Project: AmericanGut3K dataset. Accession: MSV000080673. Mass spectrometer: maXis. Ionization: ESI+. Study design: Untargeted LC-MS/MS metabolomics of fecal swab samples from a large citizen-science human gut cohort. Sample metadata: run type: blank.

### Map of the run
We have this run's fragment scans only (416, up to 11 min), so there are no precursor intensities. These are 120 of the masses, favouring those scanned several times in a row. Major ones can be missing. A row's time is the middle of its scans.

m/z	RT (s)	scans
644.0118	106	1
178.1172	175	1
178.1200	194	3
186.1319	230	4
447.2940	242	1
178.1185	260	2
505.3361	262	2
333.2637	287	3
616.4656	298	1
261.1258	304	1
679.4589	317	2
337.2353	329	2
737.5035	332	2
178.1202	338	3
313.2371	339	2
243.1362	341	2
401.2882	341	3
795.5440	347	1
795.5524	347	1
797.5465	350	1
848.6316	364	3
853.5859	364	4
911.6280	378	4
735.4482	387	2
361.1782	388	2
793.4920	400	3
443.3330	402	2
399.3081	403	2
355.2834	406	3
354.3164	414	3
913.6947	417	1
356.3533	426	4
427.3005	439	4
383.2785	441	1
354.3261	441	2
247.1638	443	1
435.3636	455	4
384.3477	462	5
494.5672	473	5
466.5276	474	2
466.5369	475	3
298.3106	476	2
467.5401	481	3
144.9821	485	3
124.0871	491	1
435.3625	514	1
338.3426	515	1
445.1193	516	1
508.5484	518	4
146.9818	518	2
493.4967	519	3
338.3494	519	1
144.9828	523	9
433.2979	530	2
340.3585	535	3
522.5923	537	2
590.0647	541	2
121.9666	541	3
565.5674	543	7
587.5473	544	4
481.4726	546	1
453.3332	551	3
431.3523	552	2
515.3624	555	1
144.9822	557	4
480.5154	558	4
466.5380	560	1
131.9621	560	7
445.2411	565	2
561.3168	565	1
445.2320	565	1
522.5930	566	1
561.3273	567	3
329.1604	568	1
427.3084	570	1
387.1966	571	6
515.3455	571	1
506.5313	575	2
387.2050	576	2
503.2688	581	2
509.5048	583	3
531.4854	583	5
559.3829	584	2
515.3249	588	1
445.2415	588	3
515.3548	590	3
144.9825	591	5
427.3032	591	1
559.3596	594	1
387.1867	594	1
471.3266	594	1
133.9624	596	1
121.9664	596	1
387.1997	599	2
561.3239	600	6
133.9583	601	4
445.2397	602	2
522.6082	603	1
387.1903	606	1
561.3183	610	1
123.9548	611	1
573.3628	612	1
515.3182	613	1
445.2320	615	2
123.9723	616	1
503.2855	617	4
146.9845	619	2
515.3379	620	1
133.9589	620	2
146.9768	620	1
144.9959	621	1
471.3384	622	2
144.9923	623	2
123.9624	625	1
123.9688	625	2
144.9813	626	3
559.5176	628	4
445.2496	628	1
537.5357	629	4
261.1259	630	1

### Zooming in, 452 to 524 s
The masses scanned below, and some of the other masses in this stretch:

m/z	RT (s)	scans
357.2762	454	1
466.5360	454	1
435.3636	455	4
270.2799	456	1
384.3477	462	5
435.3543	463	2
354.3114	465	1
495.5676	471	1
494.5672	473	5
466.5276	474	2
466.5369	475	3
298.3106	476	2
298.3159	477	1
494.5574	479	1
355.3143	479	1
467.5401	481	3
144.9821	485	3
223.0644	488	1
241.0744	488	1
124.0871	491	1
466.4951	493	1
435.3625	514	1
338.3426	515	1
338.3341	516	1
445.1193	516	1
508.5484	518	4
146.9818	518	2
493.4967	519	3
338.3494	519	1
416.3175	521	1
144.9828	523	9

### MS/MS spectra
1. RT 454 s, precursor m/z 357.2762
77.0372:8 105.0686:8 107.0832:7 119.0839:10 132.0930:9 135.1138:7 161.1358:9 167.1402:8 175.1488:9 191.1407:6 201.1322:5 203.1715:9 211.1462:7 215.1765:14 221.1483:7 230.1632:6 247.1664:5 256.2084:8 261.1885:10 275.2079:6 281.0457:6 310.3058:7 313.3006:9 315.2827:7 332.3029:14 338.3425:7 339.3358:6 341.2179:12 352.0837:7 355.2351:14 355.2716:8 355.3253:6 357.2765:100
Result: Ion formula probably C24H37O2+. This scan alone may not settle the call.

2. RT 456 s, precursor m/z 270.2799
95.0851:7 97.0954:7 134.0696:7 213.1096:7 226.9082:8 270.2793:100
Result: Ion formula probably C17H36NO+. This scan alone may not settle the call.

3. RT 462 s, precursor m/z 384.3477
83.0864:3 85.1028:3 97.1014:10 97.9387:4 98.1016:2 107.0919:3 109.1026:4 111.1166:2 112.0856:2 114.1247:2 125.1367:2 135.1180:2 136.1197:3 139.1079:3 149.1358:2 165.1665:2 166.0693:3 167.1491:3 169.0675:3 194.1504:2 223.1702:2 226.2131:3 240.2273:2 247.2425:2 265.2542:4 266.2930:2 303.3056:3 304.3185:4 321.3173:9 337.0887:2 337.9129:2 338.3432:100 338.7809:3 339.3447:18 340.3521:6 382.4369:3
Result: Likely formula C23H45NO3 ([M+H]+, ion C23H46NO3+). This scan alone may not settle the call. Estimated probability 0.71.
Fragment ions:
97.1014 = C7H13+
338.3432 = C22H44NO+ (loss of CH2O2)

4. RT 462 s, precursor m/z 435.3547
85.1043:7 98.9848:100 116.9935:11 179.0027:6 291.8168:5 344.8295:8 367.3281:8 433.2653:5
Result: Ion formula probably C24H48N2NaO3+. This scan alone may not settle the call. Estimated probability 0.69.
Fragment ions:
367.3281 = C20H44N2NaO2+ (loss of C4H4O)
Candidates for C24H48N2O3 [M+Na]+, with the chance of each:
2-amino-6-(octadecanoylamino)hexanoic acid, CCCCCCCCCCCCCCCCCC(=O)NCCCCC(N)C(=O)O 0.33
none of these 0.67

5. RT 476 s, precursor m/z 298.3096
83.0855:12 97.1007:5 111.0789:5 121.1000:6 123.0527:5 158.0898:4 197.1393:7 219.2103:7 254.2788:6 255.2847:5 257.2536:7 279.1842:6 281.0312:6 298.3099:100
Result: The ion is C19H40NO+. This scan alone may not settle the call.

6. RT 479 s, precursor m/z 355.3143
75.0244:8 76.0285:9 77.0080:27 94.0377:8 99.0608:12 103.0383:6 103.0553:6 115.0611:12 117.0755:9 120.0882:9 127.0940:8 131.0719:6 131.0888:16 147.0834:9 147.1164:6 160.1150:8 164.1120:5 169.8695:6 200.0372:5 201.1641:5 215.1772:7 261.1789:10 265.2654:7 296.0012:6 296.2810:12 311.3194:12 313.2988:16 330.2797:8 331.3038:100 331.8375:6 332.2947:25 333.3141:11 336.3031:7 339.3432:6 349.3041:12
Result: By mass alone: 147.1164 C11H15+, 103.0383 C4H7O3+. No formula scored well. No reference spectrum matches.

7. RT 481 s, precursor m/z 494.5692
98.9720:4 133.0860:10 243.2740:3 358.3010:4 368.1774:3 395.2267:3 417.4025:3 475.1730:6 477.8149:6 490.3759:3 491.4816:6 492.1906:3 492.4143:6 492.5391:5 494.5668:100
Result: Ion formula probably C34H72N+. This scan alone may not settle the call.

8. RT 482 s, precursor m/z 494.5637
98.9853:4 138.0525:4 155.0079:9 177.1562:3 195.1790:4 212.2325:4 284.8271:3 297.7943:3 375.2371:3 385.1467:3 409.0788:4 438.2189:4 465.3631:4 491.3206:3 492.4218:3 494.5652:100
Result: Ion formula probably C34H72N+. This scan alone may not settle the call.

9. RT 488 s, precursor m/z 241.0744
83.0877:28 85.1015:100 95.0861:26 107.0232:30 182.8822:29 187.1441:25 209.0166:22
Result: Ion formula probably C9H21OS3+. This ion alone may not settle the call.

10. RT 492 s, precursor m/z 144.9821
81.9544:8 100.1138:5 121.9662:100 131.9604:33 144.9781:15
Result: Ion formula probably C5H2N2NaS+. This scan alone may not settle the call. Some main peaks are unassigned, so the spectrum may be mixed.

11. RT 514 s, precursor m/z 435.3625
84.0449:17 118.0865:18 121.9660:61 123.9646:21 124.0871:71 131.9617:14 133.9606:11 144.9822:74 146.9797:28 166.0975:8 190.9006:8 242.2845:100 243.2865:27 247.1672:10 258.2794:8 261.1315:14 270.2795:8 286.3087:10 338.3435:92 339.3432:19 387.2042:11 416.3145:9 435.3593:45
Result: By mass alone: 118.0865 C5H12NO2+, 84.0449 C4H6NO+. No formula scored well. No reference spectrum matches.

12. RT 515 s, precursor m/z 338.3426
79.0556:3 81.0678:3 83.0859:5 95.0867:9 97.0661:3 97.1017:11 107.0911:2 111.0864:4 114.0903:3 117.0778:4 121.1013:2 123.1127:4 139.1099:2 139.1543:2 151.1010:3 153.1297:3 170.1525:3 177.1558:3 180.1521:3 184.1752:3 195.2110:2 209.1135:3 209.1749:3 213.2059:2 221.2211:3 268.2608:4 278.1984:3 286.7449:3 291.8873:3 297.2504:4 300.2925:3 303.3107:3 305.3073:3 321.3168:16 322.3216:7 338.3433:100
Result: Ion formula probably C22H44NO+. This scan alone may not settle the call.

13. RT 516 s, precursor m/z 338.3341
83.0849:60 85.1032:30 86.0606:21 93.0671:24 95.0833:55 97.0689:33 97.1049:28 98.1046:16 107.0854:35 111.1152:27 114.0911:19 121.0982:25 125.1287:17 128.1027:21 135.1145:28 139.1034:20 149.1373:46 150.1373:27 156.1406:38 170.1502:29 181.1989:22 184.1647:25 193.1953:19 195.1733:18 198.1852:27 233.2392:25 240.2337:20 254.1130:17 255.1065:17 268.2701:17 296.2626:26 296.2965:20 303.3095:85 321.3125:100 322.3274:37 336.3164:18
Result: By mass alone: 107.0854 C8H11+, 86.0606 C4H8NO+, 83.0849 C6H11+. No formula scored well. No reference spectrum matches.

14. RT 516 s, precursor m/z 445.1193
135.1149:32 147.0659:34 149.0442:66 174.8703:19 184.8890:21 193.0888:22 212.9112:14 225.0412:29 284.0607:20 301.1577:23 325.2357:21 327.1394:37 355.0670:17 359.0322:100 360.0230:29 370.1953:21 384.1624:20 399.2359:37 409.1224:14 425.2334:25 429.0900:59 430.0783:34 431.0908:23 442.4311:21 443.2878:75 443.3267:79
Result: Ion formula probably C20H26KN2O5S+. This scan alone may not settle the call.

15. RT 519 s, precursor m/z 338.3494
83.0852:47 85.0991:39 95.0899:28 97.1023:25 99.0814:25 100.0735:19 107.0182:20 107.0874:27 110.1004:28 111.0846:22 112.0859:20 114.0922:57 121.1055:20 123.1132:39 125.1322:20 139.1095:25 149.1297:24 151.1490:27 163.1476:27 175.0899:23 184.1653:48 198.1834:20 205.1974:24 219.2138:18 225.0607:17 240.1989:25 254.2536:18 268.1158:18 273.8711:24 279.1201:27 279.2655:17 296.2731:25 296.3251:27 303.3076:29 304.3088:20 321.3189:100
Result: Ion formula probably C23H45O+. What was isolated is the M+1 isotope of that ion.

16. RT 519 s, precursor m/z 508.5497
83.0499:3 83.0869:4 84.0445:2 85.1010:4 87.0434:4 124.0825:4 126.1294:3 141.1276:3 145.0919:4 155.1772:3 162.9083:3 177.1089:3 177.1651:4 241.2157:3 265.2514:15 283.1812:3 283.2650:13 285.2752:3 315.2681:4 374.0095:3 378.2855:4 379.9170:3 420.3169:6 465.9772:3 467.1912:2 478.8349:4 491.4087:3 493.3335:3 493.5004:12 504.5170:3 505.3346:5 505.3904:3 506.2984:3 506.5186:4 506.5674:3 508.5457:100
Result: By mass alone: 141.1276 C9H17O+, 87.0434 C4H7O2+, 85.1010 C6H13+, 84.0445 C4H6NO+, 83.0499 C5H7O+. No formula scored well. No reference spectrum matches.

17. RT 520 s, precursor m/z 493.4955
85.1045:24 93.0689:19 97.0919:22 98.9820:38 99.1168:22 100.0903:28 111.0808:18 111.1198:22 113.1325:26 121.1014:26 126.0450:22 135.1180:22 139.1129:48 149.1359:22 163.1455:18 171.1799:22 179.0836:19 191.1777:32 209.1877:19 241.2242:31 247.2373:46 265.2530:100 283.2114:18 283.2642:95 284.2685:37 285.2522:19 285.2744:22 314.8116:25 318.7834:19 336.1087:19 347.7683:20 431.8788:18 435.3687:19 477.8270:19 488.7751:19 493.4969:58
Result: By mass alone: 121.1014 C9H13+, 113.1325 C8H17+, 111.0808 C7H11O+, 99.1168 C7H15+, 93.0689 C7H9+. No formula scored well. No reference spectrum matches.

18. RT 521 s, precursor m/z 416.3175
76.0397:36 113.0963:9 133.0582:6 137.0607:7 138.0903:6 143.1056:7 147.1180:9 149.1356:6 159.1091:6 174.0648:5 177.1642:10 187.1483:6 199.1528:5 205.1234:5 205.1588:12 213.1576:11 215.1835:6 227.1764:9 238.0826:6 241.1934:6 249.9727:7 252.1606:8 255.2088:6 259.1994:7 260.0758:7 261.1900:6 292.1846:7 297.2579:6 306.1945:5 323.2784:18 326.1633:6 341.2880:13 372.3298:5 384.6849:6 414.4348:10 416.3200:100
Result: By mass alone: 113.0963 C7H13O+, 76.0397 C2H6NO2+. No formula scored well. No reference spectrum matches.

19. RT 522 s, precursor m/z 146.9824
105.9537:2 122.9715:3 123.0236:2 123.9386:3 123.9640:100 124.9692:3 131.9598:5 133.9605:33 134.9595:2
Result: Likely inorganic or metal-containing ion. Estimated probability 0.80.

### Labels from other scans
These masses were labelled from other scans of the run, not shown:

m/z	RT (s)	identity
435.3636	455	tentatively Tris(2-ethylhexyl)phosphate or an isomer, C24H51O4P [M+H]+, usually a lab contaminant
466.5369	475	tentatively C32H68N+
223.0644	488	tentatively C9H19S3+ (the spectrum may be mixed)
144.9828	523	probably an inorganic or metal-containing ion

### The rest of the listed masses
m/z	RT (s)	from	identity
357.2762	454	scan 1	tentatively C24H37O2+
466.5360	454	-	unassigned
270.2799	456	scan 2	tentatively C17H36NO+
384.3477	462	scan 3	probably C23H45NO3 [M+H]+
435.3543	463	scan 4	tentatively C24H48N2NaO3+
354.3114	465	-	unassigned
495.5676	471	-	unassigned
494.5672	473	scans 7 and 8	tentatively C34H72N+
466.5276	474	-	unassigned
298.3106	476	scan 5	probably C19H40NO+
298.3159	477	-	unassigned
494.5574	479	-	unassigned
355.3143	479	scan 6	unassigned
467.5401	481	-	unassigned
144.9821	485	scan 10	tentatively C5H2N2NaS+ (the spectrum may be mixed)
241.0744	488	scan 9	tentatively C9H21OS3+
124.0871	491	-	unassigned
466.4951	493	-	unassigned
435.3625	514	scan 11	unassigned
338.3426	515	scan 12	tentatively C22H44NO+
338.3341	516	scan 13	unassigned
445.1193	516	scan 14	tentatively C20H26KN2O5S+
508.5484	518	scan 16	unassigned
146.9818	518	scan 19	probably an inorganic or metal-containing ion
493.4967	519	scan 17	unassigned
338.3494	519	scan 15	perhaps an isotope peak of C23H45O+
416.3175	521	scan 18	unassigned